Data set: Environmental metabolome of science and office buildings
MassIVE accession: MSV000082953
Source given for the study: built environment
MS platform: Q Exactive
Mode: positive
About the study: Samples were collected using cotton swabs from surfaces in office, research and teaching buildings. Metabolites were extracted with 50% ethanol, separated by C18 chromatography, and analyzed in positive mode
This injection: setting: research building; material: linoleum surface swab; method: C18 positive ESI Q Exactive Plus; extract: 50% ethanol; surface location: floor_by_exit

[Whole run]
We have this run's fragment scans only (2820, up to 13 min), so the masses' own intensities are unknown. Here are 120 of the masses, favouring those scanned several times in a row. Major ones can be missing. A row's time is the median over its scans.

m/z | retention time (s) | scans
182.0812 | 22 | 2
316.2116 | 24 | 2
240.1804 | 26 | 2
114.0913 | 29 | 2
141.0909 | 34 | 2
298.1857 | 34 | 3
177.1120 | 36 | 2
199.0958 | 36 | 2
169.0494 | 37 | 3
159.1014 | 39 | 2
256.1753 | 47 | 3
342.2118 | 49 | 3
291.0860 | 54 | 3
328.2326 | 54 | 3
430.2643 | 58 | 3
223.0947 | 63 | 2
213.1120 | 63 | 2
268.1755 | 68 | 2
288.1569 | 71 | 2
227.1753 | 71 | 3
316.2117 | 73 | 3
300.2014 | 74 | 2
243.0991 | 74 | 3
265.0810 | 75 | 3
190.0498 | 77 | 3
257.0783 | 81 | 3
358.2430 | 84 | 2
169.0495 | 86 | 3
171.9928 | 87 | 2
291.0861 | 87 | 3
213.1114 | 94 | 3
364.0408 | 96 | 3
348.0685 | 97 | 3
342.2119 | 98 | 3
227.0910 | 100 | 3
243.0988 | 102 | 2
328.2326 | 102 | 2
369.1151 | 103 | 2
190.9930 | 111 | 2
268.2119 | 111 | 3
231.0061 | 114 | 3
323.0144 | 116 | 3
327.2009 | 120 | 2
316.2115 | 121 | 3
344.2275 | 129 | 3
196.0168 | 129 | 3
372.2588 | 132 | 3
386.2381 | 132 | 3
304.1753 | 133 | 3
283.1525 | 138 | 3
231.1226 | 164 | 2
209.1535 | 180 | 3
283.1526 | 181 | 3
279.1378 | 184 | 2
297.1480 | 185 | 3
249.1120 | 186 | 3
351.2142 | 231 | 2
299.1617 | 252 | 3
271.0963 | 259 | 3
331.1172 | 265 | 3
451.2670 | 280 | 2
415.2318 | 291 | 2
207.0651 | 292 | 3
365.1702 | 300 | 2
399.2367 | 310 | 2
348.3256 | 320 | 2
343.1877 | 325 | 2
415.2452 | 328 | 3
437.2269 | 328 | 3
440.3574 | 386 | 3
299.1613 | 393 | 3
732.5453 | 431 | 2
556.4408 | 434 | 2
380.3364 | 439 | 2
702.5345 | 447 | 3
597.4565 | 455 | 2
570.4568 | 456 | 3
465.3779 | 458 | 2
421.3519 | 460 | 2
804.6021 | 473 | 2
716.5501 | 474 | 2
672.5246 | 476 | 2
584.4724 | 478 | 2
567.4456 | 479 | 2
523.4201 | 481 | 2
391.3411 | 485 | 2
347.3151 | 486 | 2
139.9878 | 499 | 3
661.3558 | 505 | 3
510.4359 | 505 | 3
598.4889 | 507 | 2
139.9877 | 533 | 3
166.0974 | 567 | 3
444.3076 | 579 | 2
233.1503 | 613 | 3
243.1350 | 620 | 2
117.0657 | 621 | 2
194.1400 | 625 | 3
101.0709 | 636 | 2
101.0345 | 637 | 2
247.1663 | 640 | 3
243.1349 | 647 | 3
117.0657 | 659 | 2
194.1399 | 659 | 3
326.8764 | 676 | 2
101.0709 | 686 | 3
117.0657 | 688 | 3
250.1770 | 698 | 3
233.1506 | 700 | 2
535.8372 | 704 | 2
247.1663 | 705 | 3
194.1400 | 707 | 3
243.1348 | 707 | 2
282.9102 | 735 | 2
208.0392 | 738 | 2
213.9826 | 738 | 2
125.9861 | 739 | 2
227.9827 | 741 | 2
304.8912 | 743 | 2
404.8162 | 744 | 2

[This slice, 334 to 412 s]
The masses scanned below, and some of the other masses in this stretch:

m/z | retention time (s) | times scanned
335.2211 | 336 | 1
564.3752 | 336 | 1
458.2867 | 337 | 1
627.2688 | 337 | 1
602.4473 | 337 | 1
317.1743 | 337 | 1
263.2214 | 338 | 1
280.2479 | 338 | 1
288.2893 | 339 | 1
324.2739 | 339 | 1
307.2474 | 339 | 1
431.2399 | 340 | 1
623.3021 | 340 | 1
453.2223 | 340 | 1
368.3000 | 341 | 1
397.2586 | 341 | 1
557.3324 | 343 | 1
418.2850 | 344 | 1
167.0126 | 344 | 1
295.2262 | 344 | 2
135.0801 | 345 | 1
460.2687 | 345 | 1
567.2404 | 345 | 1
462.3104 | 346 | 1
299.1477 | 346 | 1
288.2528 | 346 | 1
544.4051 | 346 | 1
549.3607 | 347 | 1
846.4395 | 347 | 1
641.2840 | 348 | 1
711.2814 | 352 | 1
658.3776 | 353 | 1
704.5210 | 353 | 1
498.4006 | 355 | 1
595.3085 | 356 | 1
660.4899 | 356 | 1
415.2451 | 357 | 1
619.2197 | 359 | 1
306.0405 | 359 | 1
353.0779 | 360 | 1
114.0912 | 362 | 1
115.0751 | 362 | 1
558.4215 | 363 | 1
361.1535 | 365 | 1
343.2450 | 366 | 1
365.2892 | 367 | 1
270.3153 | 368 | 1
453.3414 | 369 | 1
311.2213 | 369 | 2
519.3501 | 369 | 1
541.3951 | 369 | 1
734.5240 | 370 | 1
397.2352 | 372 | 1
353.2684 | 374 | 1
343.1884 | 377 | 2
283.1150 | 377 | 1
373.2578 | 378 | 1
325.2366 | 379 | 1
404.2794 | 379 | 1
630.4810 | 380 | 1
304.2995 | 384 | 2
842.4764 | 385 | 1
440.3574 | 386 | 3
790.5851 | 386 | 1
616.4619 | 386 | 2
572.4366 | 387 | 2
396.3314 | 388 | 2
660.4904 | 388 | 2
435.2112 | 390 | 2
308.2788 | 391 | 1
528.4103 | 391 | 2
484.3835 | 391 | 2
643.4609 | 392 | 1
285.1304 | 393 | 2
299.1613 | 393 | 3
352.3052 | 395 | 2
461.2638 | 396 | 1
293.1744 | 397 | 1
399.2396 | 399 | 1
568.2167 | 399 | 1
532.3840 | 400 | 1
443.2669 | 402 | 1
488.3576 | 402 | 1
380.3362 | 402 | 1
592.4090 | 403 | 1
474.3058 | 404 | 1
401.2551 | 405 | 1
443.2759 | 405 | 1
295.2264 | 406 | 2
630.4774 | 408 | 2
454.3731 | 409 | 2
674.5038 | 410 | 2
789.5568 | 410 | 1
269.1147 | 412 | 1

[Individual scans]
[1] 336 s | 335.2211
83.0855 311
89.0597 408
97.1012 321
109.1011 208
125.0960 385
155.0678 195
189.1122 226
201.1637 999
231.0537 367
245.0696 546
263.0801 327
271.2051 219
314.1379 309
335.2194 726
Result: Likely formula C20H30O4 ([M+H]+, ion C20H31O4+). This scan alone may not settle the call.
Annotated peaks:
83.0855 = C6H11+
97.1012 = C7H13+
109.1011 = C8H13+
125.0960 = C8H13O+
189.1122 = C9H17O4+
201.1637 = C15H21+
271.2051 = C19H27O+ loss of CH2O2 + H2O
335.2194 = C20H31O4+ precursor
Chance of each structure for C20H30O4 [M+H]+:
21% C=CC1(C)CC(O)C2(CCC3C(C)(C(=O)O)CCCC3(C)C2=O)C1
9% CC1(C(=O)O)CCCC2(C)C3CCC4CC3(CCC12)CC4C(=O)O
5% Agathic acid, C=C1CCC2C(C)(C(=O)O)CCCC2(C)C1CCC(C)=CC(=O)O
4% CC12CCC3C4(C)CCCC(C)(C(=O)O)C4CCC3(C1)C(O)C2=O
3% CC1C(=O)C23CCC4C(C)(C(=O)O)CCCC4(C)C2(O)CCC1C3
58% not listed

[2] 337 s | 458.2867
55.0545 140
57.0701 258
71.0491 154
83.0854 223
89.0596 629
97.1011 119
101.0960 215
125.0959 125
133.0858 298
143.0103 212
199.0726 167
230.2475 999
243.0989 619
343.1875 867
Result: Best ion formula, uncertain: C22H40N3O7+. This spectrum alone may not be enough to confirm it.
Annotated peaks:
55.0545 = C4H7+
57.0701 = C4H9+
71.0491 = C4H7O+
83.0854 = C6H11+
89.0596 = C4H9O2+
97.1011 = C7H13+
101.0960 = C6H13O+
125.0959 = C8H13O+
133.0858 = C6H13O3+
230.2475 = C14H32NO+
343.1875 = C19H25N3O3+•

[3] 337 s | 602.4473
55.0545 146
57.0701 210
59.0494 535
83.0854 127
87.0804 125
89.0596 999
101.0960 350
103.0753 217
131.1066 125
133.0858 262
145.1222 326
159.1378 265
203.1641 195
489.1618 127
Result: [M+NH4]+ of C29H60O11; a weak lead is CCCCCOCCOCCOCCOCCOCCOCCOCCOCCOCCOCCOCCCC or something close to it. Class: Organooxygen compounds.
Annotated peaks:
55.0545 = C4H7+
57.0701 = C4H9+
59.0494 = C3H7O+
83.0854 = C6H11+
87.0804 = C5H11O+
89.0596 = C4H9O2+
101.0960 = C6H13O+
103.0753 = C5H11O2+
131.1066 = C7H15O2+
133.0858 = C6H13O3+
145.1222 = C8H17O2+
159.1378 = C9H19O2+
203.1641 = C11H23O3+

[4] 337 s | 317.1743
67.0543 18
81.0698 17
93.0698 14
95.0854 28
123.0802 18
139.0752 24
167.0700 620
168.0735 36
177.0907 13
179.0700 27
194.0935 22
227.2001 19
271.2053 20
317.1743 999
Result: The ion is C19H25O4+.
Annotated peaks:
95.0854 = C7H11+
167.0700 = C9H11O3+
179.0700 = C10H11O3+
317.1743 = C19H25O4+ precursor

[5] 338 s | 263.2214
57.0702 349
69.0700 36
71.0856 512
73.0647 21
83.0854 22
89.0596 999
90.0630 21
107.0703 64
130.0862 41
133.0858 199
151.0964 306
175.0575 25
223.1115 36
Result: [M+H]+ of C14H30O4, probably 2-[2-(2-octoxyethoxy)ethoxy]ethanol, CCCCCCCCOCCOCCOCCO. Class: Organooxygen compounds.
Annotated peaks:
57.0702 = C4H9+ (*CCCC)
71.0856 = C5H11+ (*CCCCC)
107.0703 = C4H11O3+ (*OCCOCCO)
151.0964 = C6H15O4+ (*OCCOCCOCCO)
Chance of each structure for C14H30O4 [M+H]+:
70% 2-[2-(2-octoxyethoxy)ethoxy]ethanol, CCCCCCCCOCCOCCOCCO
4% 2-[2-[2-(2-ethylhexoxy)ethoxy]ethoxy]ethanol, CCCCC(CC)COCCOCCOCCO
26% not listed

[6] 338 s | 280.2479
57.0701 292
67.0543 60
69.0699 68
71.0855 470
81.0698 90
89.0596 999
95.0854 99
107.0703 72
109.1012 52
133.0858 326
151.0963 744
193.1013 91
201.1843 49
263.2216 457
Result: Appears at about the same time as scan 5, and the two masses fit one molecule, C14H30O4, as [M+H]+ there and [M+NH4]+ here. [M+NH4]+ of C14H30O4; best candidate, uncertain: 2-[2-(2-octoxyethoxy)ethoxy]ethanol, CCCCCCCCOCCOCCOCCO. Class: Organooxygen compounds.
Annotated peaks:
57.0701 = C4H9+
67.0543 = C5H7+
69.0699 = C5H9+
71.0855 = C5H11+
81.0698 = C6H9+
95.0854 = C7H11+
107.0703 = C4H11O3+
109.1012 = C8H13+
151.0963 = C6H15O4+
201.1843 = C12H25O2+
263.2216 = C14H31O4+ loss of NH3
Chance of each structure for C14H30O4 [M+NH4]+:
58% 2-[2-(2-octoxyethoxy)ethoxy]ethanol, CCCCCCCCOCCOCCOCCO
4% 2-[2-[2-(2-ethylhexoxy)ethoxy]ethoxy]ethanol, CCCCC(CC)COCCOCCOCCO
38% not listed

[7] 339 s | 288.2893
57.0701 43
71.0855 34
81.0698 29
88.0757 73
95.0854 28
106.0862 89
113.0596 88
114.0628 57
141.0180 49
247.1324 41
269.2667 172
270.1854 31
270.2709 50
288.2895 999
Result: Best ion formula, uncertain: C17H38NO2+.

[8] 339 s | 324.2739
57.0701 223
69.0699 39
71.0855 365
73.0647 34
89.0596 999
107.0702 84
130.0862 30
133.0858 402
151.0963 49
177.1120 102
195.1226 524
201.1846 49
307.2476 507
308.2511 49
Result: [M+NH4]+ of C16H34O5; best candidate, uncertain: CCCCCCCCOCCOCCOCCOCCO. Class: Organooxygen compounds.
Annotated peaks:
57.0701 = C4H9+
71.0855 = C5H11+
89.0596 = C4H9O2+
107.0702 = C4H11O3+
133.0858 = C6H13O3+
151.0963 = C6H15O4+
177.1120 = C8H17O4+
195.1226 = C8H19O5+
307.2476 = C16H35O5+ loss of NH3
Chance of each structure for C16H34O5 [M+NH4]+:
65% CCCCCCCCOCCOCCOCCOCCO
35% not listed

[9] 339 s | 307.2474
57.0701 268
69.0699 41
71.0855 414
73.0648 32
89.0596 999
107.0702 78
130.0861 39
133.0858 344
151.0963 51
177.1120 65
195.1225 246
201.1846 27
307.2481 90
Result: Elutes with scan 8, and the two masses fit one molecule, C16H34O5, as [M+NH4]+ there and [M+H]+ here. The ion is then C16H35O5+.
Annotated peaks:
57.0701 = C4H9+
69.0699 = C5H9+
71.0855 = C5H11+
89.0596 = C4H9O2+
107.0702 = C4H11O3+
133.0858 = C6H13O3+
151.0963 = C6H15O4+
177.1120 = C8H17O4+
195.1225 = C8H19O5+
307.2481 = C16H35O5+ precursor

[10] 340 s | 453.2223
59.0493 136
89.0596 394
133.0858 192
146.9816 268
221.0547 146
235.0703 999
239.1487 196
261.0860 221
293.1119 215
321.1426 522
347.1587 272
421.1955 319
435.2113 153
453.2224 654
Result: Likely formula C18H39O9P ([M+Na]+, ion C18H39NaO9P+). Another ion of the same compound would help confirm this.
Annotated peaks:
59.0493 = C3H7O+
89.0596 = C4H9O2+
133.0858 = C6H13O3+
146.9816 = C2H5NaO4P+
221.0547 = C6H15NaO5P+
235.0703 = C7H17NaO5P+
239.1487 = C10H23O6+
261.0860 = C9H19NaO5P+
293.1119 = C10H23NaO6P+
321.1426 = C12H27NaO6P+
347.1587 = C14H29NaO6P+
421.1955 = C17H35NaO8P+ loss of CH4O
435.2113 = C18H37NaO8P+ loss of H2O
453.2224 = C18H39NaO9P+ precursor

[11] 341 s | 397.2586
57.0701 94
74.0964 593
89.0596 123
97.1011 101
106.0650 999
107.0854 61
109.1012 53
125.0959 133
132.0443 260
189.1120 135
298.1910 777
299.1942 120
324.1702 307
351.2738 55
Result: Likely formula C23H32N4O2 ([M+H]+, ion C23H33N4O2+). This scan alone may not settle the call.
Annotated peaks:
57.0701 = C4H9+
74.0964 = C4H12N+
97.1011 = C7H13+
106.0650 = C7H8N+
107.0854 = C8H11+
109.1012 = C8H13+
125.0959 = C8H13O+
132.0443 = C8H6NO+
298.1910 = C18H24N3O+ loss of C5H9NO
324.1702 = C19H22N3O2+ loss of C4H11N
Chance of each structure for C23H32N4O2 [M+H]+:
42% CCCCNC(=O)Nc1ccc(Cc2ccc(NC(=O)NCCCC)cc2)cc1
10% CC(C)CNC(=O)Nc1ccc(Cc2ccc(NC(=O)NCC(C)C)cc2)cc1
48% not listed

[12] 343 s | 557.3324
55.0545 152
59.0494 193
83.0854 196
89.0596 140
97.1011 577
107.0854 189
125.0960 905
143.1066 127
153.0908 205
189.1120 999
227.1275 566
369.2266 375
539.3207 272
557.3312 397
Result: Best ion formula, uncertain: C29H49O10+. This scan alone may not settle the call.
Annotated peaks:
55.0545 = C4H7+
59.0494 = C3H7O+
83.0854 = C6H11+
89.0596 = C4H9O2+
97.1011 = C7H13+
107.0854 = C8H11+
125.0960 = C8H13O+
143.1066 = C8H15O2+
153.0908 = C9H13O2+
189.1120 = C9H17O4+
227.1275 = C12H19O4+
369.2266 = C20H33O6+
539.3207 = C29H47O9+ loss of H2O
557.3312 = C29H49O10+ precursor

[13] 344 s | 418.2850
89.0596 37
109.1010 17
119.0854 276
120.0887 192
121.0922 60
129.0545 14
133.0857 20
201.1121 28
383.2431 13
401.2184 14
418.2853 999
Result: Likely formula C27H35N3O ([M+H]+, ion C27H36N3O+).

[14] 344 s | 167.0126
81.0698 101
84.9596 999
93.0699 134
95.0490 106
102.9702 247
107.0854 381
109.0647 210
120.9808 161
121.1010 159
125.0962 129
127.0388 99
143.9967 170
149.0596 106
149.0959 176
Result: Reads as calcium adduct ion (CaC5H7N2O2+).

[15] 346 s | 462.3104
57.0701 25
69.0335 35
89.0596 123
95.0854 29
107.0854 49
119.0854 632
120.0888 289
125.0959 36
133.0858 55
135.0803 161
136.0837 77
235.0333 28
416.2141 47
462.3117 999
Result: Fragments with one fitting formula: 135.0803 C9H11O+, 133.0858 C6H13O3+, 125.0959 C8H13O+, 119.0854 C9H11+, 107.0854 C8H11+, 89.0596 C4H9O2+, 69.0335 C4H5O+. Often a marker: 89.0596 (polyethylene glycol unit); isomers are possible.

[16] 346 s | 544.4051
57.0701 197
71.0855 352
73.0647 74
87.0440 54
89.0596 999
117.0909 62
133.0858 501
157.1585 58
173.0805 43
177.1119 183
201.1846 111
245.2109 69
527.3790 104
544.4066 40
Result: [M+NH4]+ of C26H54O10; best candidate, uncertain: CCCCCCCCOCCOCCOCCOCCOCCOCCOCCOCCOCCO. Class: Organooxygen compounds.
Annotated peaks:
57.0701 = C4H9+
71.0855 = C5H11+
73.0647 = C4H9O+
87.0440 = C4H7O2+
89.0596 = C4H9O2+
117.0909 = C6H13O2+
133.0858 = C6H13O3+
157.1585 = C10H21O+
173.0805 = C8H13O4+
177.1119 = C8H17O4+
201.1846 = C12H25O2+
245.2109 = C14H29O3+
527.3790 = C26H55O10+ loss of NH3
544.4066 = C26H58NO10+ precursor
Chance of each structure for C26H54O10 [M+NH4]+:
57% CCCCCCCCOCCOCCOCCOCCOCCOCCOCCOCCOCCO
7% CCCCC(CC)COCCOCCOCCOCCOCCOCCOCCOCCOCCO
36% not listed

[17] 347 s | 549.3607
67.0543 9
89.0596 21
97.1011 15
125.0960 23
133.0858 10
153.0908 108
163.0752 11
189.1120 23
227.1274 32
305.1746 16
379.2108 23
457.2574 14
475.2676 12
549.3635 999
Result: Elutes with scan 16, and together they fit one molecule, C26H54O10, as [M+NH4]+ there and [M+Na]+ here. [M+Na]+ of C26H54O10; best candidate, uncertain: CCCCCCCCOCCOCCOCCOCCOCCOCCOCCOCCOCCO. Class: Organooxygen compounds. Another ion of the same compound would help confirm this.
Annotated peaks:
67.0543 = C5H7+
89.0596 = C4H9O2+
97.1011 = C7H13+
125.0960 = C8H13O+
133.0858 = C6H13O3+
153.0908 = C9H13O2+
163.0752 = C10H11O2+
189.1120 = C9H17O4+
227.1274 = C12H19O4+
549.3635 = C26H54NaO10+ precursor

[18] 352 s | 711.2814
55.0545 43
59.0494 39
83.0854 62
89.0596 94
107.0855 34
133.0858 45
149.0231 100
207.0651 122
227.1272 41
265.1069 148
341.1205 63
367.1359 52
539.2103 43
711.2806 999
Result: Best ion formula, uncertain: C32H48NaO16+. Another ion of the same compound would help confirm this.
Annotated peaks:
55.0545 = C4H7+
59.0494 = C3H7O+
83.0854 = C6H11+
89.0596 = C4H9O2+
107.0855 = C8H11+
133.0858 = C6H13O3+
149.0231 = C8H5O3+
207.0651 = C11H11O4+
227.1272 = C12H19O4+
265.1069 = C14H17O5+
341.1205 = C14H22NaO8+
367.1359 = C16H24NaO8+
711.2806 = C32H48NaO16+ precursor

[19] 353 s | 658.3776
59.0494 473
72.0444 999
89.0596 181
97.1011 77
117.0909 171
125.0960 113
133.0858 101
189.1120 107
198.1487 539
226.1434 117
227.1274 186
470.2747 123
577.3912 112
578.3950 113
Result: Candidate ion formulas, none certain: C33H56NO12+ 0.87. Under C33H56NO12+: fragment formulas: 470.2747 C24H40NO8+, 227.1274 C12H19O4+, 226.1434 C12H20NO3+, 198.1487 C11H20NO2+, 189.1120 C9H17O4+, 133.0858 C6H13O3+, 125.0960 C8H13O+, 117.0909 C6H13O2+, 97.1011 C7H13+, 89.0596 C4H9O2+, 72.0444 C3H6NO+, 59.0494 C3H7O+.

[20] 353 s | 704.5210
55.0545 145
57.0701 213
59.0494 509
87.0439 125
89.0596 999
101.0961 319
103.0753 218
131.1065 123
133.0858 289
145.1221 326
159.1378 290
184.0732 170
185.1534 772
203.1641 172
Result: Candidate ion formulas, none certain: C38H75NO8P+ 0.87. If right, neutral C38H74NO8P, [M+H]+. Under C38H75NO8P+: assigned product ions: 203.1641 C11H23O3+, 185.1534 C11H21O2+, 184.0732 C5H15NO4P+, 159.1378 C9H19O2+, 145.1221 C8H17O2+, 131.1065 C7H15O2+, 103.0753 C5H11O2+, 101.0961 C6H13O+, 87.0439 C4H7O2+, 59.0494 C3H7O+, 57.0701 C4H9+, 55.0545 C4H7+.

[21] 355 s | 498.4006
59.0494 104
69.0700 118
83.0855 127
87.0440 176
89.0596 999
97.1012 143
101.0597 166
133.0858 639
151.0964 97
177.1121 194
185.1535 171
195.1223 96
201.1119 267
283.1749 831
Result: Best ion formula, uncertain: C25H56NO8+.
Annotated peaks:
59.0494 = C3H7O+
69.0700 = C5H9+
83.0855 = C6H11+
87.0440 = C4H7O2+
89.0596 = C4H9O2+
97.1012 = C7H13+
101.0597 = C5H9O2+
133.0858 = C6H13O3+
151.0964 = C6H15O4+
177.1121 = C8H17O4+
185.1535 = C11H21O2+
195.1223 = C8H19O5+
201.1119 = C10H17O4+
283.1749 = C12H27O7+
Chance of each structure for C25H52O8 [M+NH4]+:
9% OCCCCCCCCCCCCCOCCOCCOCCOCCOCCOCCO (in silico)
3% CCCCCCCCCCCC(O)COCCOCCOCCOCCOCCOCCO (in silico)
88% not listed

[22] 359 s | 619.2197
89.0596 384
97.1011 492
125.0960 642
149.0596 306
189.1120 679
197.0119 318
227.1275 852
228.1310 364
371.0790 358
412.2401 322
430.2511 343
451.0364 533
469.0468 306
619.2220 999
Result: Fragments with one fitting formula: 125.0960 C8H13O+, 97.1011 C7H13+, 89.0596 C4H9O2+. Often a marker: 89.0596 (polyethylene glycol unit); isomers are possible.

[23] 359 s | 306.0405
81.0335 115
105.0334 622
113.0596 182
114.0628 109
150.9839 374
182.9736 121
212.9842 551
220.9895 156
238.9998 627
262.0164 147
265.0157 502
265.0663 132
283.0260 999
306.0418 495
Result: Reads as iron adduct ion (FeC13H16NO4+).

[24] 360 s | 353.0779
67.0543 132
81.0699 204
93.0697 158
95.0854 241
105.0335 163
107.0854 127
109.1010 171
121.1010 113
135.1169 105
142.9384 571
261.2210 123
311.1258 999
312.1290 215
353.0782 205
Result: Likely formula C18H18O5 ([M+K]+, ion C18H18KO5+). This scan alone may not settle the call.
Annotated peaks:
67.0543 = C5H7+
81.0699 = C6H9+
93.0697 = C7H9+
95.0854 = C7H11+
105.0335 = C7H5O+
107.0854 = C8H11+
109.1010 = C8H13+
121.1010 = C9H13+
135.1169 = C10H15+
142.9384 = C2KO5+
353.0782 = C18H18KO5+ precursor

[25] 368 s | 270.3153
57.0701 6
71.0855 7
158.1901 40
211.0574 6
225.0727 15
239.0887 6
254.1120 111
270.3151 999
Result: The ion is C18H40N+.

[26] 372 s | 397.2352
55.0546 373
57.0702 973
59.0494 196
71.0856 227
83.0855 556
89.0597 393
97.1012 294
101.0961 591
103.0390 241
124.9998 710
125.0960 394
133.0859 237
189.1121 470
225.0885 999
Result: Fragments with one fitting formula: 133.0859 C6H13O3+, 125.0960 C8H13O+, 103.0390 C4H7O3+, 101.0961 C6H13O+, 97.1012 C7H13+, 89.0597 C4H9O2+, 83.0855 C6H11+, 71.0856 C5H11+, 59.0494 C3H7O+, 57.0702 C4H9+, 55.0546 C4H7+. Often a marker: 133.0859 (polyethylene glycol unit), 89.0597 (polyethylene glycol unit); isomers are possible. Candidate ion formulas, none certain: C18H38O7P+ 0.41.

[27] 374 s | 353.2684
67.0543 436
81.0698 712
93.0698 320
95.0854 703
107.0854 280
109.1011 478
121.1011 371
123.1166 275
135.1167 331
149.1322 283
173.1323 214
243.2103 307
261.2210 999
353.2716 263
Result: Tentatively the lipid MG 18:3 (C21H36O4, [M+H]+).
Annotated peaks:
67.0543 = C5H7+
81.0698 = C6H9+
93.0698 = C7H9+
95.0854 = C7H11+
107.0854 = C8H11+
109.1011 = C8H13+
121.1011 = C9H13+
123.1166 = C9H15+
135.1167 = C10H15+
149.1322 = C11H17+
173.1323 = C13H17+
243.2103 = C18H27+
261.2210 = C18H29O+ loss of C3H8O3
353.2716 = C21H37O4+ precursor

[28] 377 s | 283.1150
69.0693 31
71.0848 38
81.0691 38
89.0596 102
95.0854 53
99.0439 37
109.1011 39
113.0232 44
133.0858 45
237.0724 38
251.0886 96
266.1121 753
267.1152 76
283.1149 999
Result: Best ion formula, uncertain: C12H20NaO6+. Another ion of the same compound would help confirm this.
Annotated peaks:
69.0693 = C5H9+
71.0848 = C5H11+
81.0691 = C6H9+
89.0596 = C4H9O2+
95.0854 = C7H11+
99.0439 = C5H7O2+
109.1011 = C8H13+
113.0232 = C5H5O3+
133.0858 = C6H13O3+
237.0724 = C10H14NaO5+ loss of C2H6O
251.0886 = C11H16NaO5+ loss of CH4O
283.1149 = C12H20NaO6+ precursor

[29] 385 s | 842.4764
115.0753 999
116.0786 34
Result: Best ion formula, uncertain: C36H78NO16P2+. Another ion of the same compound would help confirm this.
Annotated peaks:
115.0753 = C6H11O2+

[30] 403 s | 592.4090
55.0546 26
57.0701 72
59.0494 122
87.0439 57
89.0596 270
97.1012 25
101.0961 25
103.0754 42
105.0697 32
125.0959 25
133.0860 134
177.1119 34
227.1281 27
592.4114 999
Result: Fragments with one fitting formula: 133.0860 C6H13O3+, 125.0959 C8H13O+, 105.0697 C8H9+, 103.0754 C5H11O2+, 101.0961 C6H13O+, 97.1012 C7H13+, 89.0596 C4H9O2+, 87.0439 C4H7O2+, 59.0494 C3H7O+, 57.0701 C4H9+, 55.0546 C4H7+. Often a marker: 133.0860 (polyethylene glycol unit), 89.0596 (polyethylene glycol unit); isomers are possible.

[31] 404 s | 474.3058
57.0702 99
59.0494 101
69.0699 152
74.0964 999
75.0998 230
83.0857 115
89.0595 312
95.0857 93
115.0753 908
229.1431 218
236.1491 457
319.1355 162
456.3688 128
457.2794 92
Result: Best ion formula, uncertain: C24H44NO8+.
Annotated peaks:
57.0702 = C4H9+
59.0494 = C3H7O+
69.0699 = C5H9+
83.0857 = C6H11+
89.0595 = C4H9O2+
95.0857 = C7H11+
115.0753 = C6H11O2+
229.1431 = C12H21O4+
236.1491 = C10H22NO5+
457.2794 = C24H41O8+ loss of NH3

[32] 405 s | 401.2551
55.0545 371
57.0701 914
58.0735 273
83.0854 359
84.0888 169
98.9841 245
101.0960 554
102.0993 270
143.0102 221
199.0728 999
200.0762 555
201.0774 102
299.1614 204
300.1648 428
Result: Fragments with one fitting formula: 101.0960 C6H13O+, 83.0854 C6H11+, 57.0701 C4H9+, 55.0545 C4H7+.

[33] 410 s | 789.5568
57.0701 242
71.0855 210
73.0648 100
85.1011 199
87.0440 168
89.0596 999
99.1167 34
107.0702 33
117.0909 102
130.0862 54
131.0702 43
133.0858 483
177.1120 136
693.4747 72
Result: [M+H]+ of C39H80O15; a weak lead is CCCCCCCCCCCOCCOCCOCCOCCOCCOCCOCCOCCOCCOCCOCCOCCOCCOCCO or something close to it.
Annotated peaks:
57.0701 = C4H9+
71.0855 = C5H11+
73.0648 = C4H9O+
85.1011 = C6H13+
87.0440 = C4H7O2+
89.0596 = C4H9O2+
117.0909 = C6H13O2+
131.0702 = C6H11O3+
133.0858 = C6H13O3+
177.1120 = C8H17O4+
Chance of each structure for C39H80O15 [M+H]+:
34% CCCCCCCCCCCOCCOCCOCCOCCOCCOCCOCCOCCOCCOCCOCCOCCOCCOCCO
66% not listed

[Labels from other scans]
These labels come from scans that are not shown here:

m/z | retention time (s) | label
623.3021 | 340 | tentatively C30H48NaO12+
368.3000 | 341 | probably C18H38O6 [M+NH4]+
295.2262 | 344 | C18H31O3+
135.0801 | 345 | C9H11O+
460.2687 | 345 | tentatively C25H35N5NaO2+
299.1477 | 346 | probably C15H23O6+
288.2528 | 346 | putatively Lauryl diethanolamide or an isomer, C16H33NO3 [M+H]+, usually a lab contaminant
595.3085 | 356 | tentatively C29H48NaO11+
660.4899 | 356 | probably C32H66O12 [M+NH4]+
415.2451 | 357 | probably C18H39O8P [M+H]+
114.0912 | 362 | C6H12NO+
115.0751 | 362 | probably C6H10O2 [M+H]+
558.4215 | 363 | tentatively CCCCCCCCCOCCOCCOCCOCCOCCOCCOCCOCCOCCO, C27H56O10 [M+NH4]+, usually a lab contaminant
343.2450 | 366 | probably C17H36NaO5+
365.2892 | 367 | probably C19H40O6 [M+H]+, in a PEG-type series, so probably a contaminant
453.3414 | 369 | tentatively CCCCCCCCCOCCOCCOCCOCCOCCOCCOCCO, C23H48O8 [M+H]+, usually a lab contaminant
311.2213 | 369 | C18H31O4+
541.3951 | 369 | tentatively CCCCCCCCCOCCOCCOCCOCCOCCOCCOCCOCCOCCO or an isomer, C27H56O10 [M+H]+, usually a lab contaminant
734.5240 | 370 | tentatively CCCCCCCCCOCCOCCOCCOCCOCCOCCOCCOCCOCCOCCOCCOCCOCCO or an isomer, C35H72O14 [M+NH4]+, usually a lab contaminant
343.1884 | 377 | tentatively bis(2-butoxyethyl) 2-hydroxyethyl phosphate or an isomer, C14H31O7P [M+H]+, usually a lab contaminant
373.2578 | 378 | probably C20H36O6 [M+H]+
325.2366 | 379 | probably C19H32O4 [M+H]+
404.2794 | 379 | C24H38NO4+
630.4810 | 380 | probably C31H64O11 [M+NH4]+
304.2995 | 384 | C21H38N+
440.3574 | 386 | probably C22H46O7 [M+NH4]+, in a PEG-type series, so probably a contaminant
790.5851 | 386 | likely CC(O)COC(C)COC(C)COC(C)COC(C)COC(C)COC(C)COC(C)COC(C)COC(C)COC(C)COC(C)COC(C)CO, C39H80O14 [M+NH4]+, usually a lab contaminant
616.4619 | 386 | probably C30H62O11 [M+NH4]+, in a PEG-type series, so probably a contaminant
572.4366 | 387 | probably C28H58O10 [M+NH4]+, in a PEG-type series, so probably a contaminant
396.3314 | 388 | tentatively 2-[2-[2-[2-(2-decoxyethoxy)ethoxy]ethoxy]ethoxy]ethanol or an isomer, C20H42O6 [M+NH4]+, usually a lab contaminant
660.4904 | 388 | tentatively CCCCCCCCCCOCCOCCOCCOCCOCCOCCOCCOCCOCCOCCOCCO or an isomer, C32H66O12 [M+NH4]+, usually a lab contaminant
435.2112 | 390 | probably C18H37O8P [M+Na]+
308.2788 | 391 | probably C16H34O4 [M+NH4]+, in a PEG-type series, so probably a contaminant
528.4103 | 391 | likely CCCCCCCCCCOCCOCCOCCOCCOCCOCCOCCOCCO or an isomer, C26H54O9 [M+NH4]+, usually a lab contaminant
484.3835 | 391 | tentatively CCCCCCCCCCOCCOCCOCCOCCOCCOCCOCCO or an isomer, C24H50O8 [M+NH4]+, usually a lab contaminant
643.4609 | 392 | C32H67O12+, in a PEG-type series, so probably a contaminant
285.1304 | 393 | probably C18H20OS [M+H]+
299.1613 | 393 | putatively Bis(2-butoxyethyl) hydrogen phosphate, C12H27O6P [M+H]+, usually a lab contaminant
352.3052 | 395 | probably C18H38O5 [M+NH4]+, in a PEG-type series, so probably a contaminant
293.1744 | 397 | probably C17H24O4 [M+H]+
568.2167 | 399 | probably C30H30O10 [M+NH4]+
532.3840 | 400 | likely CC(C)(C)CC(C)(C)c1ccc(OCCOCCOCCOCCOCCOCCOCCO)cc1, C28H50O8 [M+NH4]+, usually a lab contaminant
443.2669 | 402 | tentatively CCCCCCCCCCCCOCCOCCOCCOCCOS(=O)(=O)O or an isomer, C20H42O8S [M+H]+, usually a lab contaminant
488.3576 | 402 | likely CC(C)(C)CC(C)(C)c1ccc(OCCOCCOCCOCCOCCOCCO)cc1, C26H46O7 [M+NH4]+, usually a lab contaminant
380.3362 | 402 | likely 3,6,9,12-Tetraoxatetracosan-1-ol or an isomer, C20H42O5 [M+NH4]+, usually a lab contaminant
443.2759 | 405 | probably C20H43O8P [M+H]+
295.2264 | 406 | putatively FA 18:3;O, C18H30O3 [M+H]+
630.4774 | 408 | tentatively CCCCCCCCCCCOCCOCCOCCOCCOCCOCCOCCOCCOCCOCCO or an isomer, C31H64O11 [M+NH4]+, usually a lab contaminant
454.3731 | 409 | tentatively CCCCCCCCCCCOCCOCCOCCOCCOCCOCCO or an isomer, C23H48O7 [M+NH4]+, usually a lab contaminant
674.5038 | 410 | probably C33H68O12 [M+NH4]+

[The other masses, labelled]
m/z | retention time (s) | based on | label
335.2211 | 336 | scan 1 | probably C20H30O4 [M+H]+
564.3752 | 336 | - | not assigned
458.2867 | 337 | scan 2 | tentatively C22H40N3O7+
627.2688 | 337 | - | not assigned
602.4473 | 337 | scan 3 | tentatively CCCCCOCCOCCOCCOCCOCCOCCOCCOCCOCCOCCOCCCC or an isomer, C29H60O11 [M+NH4]+, usually a lab contaminant
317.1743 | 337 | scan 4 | C19H25O4+
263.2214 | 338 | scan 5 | likely 2-[2-(2-octoxyethoxy)ethoxy]ethanol, C14H30O4 [M+H]+, usually a lab contaminant
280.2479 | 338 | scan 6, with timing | probably [M+NH4]+ of the molecule that gives 263.2214 (likely 2-[2-(2-octoxyethoxy)ethoxy]ethanol), usually a lab contaminant
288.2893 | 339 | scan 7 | tentatively C17H38NO2+
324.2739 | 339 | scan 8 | tentatively CCCCCCCCOCCOCCOCCOCCO, C16H34O5 [M+NH4]+, usually a lab contaminant
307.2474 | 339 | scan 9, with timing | probably [M+H]+ of the molecule that gives 324.2739 (tentatively CCCCCCCCOCCOCCOCCOCCO), usually a lab contaminant
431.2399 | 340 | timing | probably [M+H]+ of the molecule that gives 453.2223 (C18H39O9P)
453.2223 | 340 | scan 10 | probably C18H39O9P [M+Na]+
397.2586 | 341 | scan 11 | probably C23H32N4O2 [M+H]+
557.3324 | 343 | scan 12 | tentatively C29H49O10+
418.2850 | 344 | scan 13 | probably C27H35N3O [M+H]+
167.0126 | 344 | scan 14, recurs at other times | probably a calcium adduct ion (perhaps background, or a peak's tail)
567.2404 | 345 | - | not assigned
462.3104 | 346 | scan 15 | not assigned
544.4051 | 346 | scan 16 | tentatively CCCCCCCCOCCOCCOCCOCCOCCOCCOCCOCCOCCO, C26H54O10 [M+NH4]+, usually a lab contaminant
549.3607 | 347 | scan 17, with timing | probably [M+Na]+ of the molecule that gives 544.4051 (tentatively CCCCCCCCOCCOCCOCCOCCOCCOCCOCCOCCOCCO), usually a lab contaminant
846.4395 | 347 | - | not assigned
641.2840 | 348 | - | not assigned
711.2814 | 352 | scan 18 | tentatively C32H48NaO16+
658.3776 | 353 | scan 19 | not assigned
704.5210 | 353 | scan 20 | not assigned
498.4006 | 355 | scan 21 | tentatively C25H56NO8+
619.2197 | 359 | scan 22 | not assigned
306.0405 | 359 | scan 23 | probably an iron adduct ion
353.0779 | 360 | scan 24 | probably C18H18O5 [M+K]+
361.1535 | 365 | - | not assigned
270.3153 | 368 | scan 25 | probably C18H40N+
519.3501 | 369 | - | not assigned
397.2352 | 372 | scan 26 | not assigned
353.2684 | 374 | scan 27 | tentatively MG 18:3, C21H36O4 [M+H]+
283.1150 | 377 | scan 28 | tentatively C12H20NaO6+
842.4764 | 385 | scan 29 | tentatively C36H78NO16P2+
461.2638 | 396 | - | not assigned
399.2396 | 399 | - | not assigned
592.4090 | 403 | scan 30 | not assigned
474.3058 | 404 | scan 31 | tentatively C24H44NO8+
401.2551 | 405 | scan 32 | not assigned
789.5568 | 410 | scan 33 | tentatively CCCCCCCCCCCOCCOCCOCCOCCOCCOCCOCCOCCOCCOCCOCCOCCOCCOCCO or an isomer, C39H80O15 [M+H]+, usually a lab contaminant
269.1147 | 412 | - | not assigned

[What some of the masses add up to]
- At 338 s, 2 masses probably come from one molecule, likely 2-[2-(2-octoxyethoxy)ethoxy]ethanol (C14H30O4), usually a lab contaminant: 263.2214 [M+H]+ and 280.2479 [M+NH4]+.
- At 339 s, 2 masses probably come from one molecule, tentatively CCCCCCCCOCCOCCOCCOCCO (C16H34O5), usually a lab contaminant: 324.2739 [M+NH4]+ and 307.2474 [M+H]+.
- At 340 s, 2 masses probably come from one molecule, C18H39O9P: 453.2223 [M+Na]+ and 431.2399 [M+H]+.
- At 346 s, 2 masses probably come from one molecule, tentatively CCCCCCCCOCCOCCOCCOCCOCCOCCOCCOCCOCCO (C26H54O10), usually a lab contaminant: 544.4051 [M+NH4]+ and 549.3607 [M+Na]+.